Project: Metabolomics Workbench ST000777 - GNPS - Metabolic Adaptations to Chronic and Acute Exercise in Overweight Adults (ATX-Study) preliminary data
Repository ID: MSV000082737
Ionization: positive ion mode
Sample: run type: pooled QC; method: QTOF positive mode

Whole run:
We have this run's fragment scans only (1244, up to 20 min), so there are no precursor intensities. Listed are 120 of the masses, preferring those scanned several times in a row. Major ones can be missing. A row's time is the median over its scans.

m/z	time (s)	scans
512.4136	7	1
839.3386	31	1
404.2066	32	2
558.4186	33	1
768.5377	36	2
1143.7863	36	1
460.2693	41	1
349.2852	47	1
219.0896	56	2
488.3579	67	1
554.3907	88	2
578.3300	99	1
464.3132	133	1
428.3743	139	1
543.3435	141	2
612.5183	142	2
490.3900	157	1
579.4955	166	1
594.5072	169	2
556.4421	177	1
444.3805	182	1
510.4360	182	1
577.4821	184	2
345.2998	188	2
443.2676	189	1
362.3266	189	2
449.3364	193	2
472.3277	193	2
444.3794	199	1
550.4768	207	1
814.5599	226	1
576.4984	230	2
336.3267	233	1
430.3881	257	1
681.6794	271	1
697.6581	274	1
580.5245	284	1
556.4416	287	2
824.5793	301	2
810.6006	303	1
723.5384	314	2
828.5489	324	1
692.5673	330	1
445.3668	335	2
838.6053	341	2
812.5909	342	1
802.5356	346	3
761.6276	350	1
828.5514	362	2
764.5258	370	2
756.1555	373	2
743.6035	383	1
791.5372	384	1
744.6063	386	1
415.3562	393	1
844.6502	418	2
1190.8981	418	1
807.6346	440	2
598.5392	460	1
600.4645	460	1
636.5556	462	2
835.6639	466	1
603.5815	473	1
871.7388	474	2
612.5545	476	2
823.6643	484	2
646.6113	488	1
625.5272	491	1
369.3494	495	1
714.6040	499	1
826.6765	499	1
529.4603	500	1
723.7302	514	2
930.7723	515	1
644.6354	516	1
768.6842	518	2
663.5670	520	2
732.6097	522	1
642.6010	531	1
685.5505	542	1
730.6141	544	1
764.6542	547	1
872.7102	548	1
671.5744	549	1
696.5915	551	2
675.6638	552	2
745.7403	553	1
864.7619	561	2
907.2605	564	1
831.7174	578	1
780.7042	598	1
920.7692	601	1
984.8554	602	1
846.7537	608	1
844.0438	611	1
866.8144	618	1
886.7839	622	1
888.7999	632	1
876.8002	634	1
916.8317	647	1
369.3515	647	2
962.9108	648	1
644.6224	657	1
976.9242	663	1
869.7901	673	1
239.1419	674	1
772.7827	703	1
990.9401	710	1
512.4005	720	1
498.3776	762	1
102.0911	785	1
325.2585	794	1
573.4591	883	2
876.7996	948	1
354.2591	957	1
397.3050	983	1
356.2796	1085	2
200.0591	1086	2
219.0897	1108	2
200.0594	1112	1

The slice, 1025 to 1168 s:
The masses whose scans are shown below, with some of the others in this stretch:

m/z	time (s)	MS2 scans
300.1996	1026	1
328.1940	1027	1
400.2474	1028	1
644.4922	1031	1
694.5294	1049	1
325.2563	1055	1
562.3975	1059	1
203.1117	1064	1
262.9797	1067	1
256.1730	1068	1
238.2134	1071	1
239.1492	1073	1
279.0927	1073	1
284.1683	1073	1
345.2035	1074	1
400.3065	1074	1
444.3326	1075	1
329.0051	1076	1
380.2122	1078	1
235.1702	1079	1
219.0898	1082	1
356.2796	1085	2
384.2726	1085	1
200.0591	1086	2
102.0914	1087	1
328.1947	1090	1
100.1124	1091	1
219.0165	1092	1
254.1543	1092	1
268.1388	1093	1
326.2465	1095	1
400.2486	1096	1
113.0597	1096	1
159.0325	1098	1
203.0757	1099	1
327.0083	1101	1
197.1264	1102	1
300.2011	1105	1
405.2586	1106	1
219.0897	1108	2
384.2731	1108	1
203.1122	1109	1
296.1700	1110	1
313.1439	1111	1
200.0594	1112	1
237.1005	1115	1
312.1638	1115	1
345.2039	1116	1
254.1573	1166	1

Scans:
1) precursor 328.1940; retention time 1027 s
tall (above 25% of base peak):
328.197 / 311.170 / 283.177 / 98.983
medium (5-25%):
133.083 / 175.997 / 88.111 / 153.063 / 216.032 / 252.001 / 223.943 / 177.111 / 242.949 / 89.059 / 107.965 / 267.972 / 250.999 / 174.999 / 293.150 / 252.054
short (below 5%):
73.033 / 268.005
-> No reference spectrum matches. No confident formula. Neutral losses: NH3 to 311.170. Low-mass fragments fit 88.111 C5H14N+.

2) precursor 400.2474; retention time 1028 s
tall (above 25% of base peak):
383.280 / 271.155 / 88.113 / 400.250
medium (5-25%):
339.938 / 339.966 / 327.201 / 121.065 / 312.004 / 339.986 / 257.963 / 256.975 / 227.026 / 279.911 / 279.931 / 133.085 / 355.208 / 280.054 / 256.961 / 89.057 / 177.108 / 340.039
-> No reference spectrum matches. No confident formula. Low-mass fragments fit 121.065 C8H9O+, 88.113 C5H14N+.

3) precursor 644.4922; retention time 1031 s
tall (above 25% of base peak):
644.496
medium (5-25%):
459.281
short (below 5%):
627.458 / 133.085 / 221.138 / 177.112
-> Tentatively CCCCCCCCCCCCOCCOCCOCCOCCOCCOCCOCCOCCOCCOCCO or a related isomer (C32H66O11, [M+NH4]+). Estimated probability 0.66. Likely class: Organooxygen compounds.
Assigned peaks: 177.112 C8H17O4+; 459.281 C20H43O11+; 644.496 C32H70NO11+ precursor

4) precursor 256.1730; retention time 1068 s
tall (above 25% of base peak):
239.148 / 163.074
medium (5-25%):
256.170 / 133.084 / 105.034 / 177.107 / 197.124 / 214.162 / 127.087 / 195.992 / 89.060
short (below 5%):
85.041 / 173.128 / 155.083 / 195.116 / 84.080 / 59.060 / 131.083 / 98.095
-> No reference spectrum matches. Tentative formulas, best first: C14H26NOS+, score 0.32. Neutral losses: NH3 to 239.148.

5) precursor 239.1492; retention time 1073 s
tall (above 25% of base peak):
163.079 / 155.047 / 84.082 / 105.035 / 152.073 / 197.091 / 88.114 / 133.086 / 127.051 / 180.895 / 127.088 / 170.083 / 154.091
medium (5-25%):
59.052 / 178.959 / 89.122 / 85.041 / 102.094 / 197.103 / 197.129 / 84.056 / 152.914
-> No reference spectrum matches. No confident formula. Neutral losses: C3H6 to 197.103. Low-mass fragments fit 85.041 C3H5N2O+, 84.056 C3H6N3+.

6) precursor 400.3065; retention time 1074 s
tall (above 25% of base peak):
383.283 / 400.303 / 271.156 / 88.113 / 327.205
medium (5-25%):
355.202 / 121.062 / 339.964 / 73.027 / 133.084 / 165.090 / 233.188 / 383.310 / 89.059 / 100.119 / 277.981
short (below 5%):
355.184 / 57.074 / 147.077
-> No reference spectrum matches. No confident formula. Neutral losses: NH3 to 383.283. Low-mass fragments fit 88.113 C5H14N+.

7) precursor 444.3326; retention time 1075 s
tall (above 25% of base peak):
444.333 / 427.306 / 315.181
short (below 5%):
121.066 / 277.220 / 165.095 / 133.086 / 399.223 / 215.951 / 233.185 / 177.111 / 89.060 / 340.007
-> Tentatively CC(C)(C)CC(C)(C)c1ccc(OCCOCCOCCOCCOCCO)cc1 or a related isomer (C24H42O6, [M+NH4]+). Estimated probability 0.52. Likely class: Benzene and substituted derivatives.
Assigned peaks: 121.066 C8H9O+; 315.181 C16H27O6+; 427.306 C24H43O6+; 444.333 C24H46NO6+ precursor
Ranked candidates for C24H42O6 [M+NH4]+: CC(C)(C)CC(C)(C)c1ccc(OCCOCCOCCOCCOCCO)cc1 (0.45); not listed (0.55)

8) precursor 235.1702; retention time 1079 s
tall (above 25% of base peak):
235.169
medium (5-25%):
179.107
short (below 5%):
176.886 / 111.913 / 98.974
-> Tentatively 3,5-Ditert-butyl-4-hydroxybenzaldehyde, CC(C)(C)c1cc(C=O)cc(C(C)(C)C)c1O or a related isomer (C15H22O2, [M+H]+). Estimated probability 0.54.
Assigned peaks: 179.107 C11H15O2+; 235.169 C15H23O2+ precursor
Ranked candidates for C15H22O2 [M+H]+: 3,5-Ditert-butyl-4-hydroxybenzaldehyde, CC(C)(C)c1cc(C=O)cc(C(C)(C)C)c1O (0.49); not listed (0.51)

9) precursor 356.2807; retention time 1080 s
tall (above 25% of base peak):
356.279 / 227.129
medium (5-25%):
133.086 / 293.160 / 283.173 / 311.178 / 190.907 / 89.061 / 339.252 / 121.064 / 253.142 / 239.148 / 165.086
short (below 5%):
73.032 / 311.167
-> Tentatively CC(C)(C)CC(C)(C)c1ccc(OCCOCCOCCO)cc1 or a related isomer (C20H34O4, [M+NH4]+). Estimated probability 0.52.
Assigned peaks: 227.129 C12H19O4+; 339.252 C20H35O4+; 356.279 C20H38NO4+ precursor
Ranked candidates for C20H34O4 [M+NH4]+: CC(C)(C)CC(C)(C)c1ccc(OCCOCCOCCO)cc1 (0.40); not listed (0.60)

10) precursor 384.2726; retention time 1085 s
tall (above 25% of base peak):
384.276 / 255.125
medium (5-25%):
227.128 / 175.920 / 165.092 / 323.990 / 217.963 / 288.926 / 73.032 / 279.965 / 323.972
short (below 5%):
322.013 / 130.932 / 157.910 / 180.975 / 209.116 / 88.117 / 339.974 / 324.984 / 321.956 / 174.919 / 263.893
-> Best ion formula, uncertain: C21H38NO5+. Estimated probability 0.66.
Assigned peaks: 165.092 C10H13O2+; 227.128 C12H19O4+; 255.125 C13H19O5+; 384.276 C21H38NO5+ precursor

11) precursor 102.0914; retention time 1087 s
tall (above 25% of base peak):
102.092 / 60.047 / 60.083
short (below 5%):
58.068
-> Best ion formula, uncertain: C5H12NO+.

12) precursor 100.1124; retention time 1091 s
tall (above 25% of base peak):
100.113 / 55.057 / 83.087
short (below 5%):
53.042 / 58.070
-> The ion is C6H14N+.

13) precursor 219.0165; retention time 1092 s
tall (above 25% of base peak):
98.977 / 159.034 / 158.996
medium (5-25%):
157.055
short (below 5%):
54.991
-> Reads as metal adduct ion. Estimated probability 0.66.

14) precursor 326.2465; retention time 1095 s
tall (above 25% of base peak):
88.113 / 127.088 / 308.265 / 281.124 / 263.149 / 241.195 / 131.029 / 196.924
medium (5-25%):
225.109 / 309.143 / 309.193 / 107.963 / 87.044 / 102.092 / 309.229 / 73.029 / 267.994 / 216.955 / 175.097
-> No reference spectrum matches. No confident formula. Low-mass fragments fit 102.092 C5H12NO+, 88.113 C5H14N+, 87.044 C4H7O2+, 73.029 C3H5O2+.

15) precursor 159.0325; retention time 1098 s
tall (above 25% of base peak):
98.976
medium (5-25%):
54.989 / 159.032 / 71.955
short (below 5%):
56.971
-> Reads as inorganic or metal-containing ion. Estimated probability 0.80.

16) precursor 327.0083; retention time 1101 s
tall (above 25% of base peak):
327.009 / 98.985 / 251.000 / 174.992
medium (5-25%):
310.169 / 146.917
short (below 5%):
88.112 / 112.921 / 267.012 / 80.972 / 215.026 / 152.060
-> C9H19Cl3O4P+; most likely C9H18Cl3O4P as [M+H]+. No structure assigned. Estimated probability 0.84.
Ranked candidates for C9H18Cl3O4P [M+H]+: Tris(1-chloro-2-propyl)phosphate, CC(CCl)OP(=O)(OC(C)CCl)OC(C)CCl (0.23); Tris(3-chloropropyl) phosphate, O=P(OCCCCl)(OCCCCl)OCCCCl (0.03); not listed (0.74)

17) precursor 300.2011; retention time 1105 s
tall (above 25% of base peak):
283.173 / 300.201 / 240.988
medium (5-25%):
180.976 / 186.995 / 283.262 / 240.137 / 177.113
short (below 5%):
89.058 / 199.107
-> Best ion formula, uncertain: C12H30NO7+. The call may need more than this one scan.

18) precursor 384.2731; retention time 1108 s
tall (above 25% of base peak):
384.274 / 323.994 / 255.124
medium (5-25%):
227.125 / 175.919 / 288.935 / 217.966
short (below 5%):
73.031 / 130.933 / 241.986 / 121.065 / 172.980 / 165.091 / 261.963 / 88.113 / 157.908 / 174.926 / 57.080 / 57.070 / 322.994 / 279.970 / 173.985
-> Best ion formula, uncertain: C21H38NO5+. This scan alone may not settle the call.

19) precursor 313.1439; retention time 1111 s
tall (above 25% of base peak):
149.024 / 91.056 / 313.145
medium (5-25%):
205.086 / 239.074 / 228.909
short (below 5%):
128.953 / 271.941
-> Likely Benzyl butyl phthalate, CCCCOC(=O)c1ccccc1C(=O)OCc1ccccc1 or a close isomer (C19H20O4, [M+H]+). This scan alone may not settle the call. Estimated probability 0.84.
Assigned peaks: 149.024 C8H5O3+; 205.086 C12H13O3+; 313.145 C19H21O4+ precursor

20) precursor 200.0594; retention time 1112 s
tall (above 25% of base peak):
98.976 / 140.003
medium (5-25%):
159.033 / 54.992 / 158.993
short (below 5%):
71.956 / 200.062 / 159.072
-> Reads as calcium adduct ion (CaC7H14NO3+). Estimated probability 0.58.

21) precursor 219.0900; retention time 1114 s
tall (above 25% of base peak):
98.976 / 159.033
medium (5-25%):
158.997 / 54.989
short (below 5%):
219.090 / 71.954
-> Reads as metal adduct ion. Estimated probability 0.71.

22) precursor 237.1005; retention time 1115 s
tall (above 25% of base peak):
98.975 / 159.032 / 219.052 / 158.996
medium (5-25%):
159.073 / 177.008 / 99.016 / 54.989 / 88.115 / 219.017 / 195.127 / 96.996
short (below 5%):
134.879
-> Reads as metal adduct ion. Estimated probability 0.64.

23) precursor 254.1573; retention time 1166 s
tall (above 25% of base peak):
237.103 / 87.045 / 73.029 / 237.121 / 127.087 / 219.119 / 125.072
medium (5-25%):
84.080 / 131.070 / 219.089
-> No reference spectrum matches. No confident formula.

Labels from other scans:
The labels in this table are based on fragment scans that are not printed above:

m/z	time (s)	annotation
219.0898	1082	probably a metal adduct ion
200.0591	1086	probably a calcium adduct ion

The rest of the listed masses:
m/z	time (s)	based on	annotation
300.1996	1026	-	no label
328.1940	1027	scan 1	no label
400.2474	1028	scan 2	no label
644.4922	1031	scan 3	tentatively CCCCCCCCCCCCOCCOCCOCCOCCOCCOCCOCCOCCOCCOCCO or an isomer, C32H66O11 [M+NH4]+, usually a lab contaminant
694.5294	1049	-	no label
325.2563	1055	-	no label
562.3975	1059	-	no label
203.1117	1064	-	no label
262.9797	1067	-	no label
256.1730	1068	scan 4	no label
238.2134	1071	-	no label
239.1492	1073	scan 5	no label
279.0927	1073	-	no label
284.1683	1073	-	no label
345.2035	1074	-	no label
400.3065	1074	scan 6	no label
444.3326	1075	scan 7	tentatively CC(C)(C)CC(C)(C)c1ccc(OCCOCCOCCOCCOCCO)cc1 or an isomer, C24H42O6 [M+NH4]+, usually a lab contaminant
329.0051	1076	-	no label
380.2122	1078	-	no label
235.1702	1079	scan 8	tentatively 3,5-Ditert-butyl-4-hydroxybenzaldehyde or an isomer, C15H22O2 [M+H]+, usually a lab contaminant
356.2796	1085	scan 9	tentatively CC(C)(C)CC(C)(C)c1ccc(OCCOCCOCCO)cc1 or an isomer, C20H34O4 [M+NH4]+, usually a lab contaminant
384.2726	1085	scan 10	tentatively C21H38NO5+
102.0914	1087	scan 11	tentatively C5H12NO+
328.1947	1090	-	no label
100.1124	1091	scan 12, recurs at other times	probably C6H14N+ (perhaps background, or a peak's tail)
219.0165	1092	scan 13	probably a metal adduct ion
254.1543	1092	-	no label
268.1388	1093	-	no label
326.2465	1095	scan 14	no label
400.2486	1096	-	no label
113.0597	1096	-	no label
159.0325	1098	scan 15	probably an inorganic or metal-containing ion
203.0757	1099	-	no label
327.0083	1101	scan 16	probably C9H18Cl3O4P [M+H]+
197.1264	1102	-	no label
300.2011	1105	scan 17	tentatively C12H30NO7+
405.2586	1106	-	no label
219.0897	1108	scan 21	probably a metal adduct ion
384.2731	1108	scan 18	tentatively C21H38NO5+
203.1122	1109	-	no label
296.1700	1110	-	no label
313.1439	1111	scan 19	likely Benzyl butyl phthalate or an isomer, C19H20O4 [M+H]+, usually a lab contaminant
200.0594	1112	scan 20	probably a calcium adduct ion
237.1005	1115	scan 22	probably a metal adduct ion
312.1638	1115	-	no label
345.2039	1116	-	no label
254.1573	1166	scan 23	no label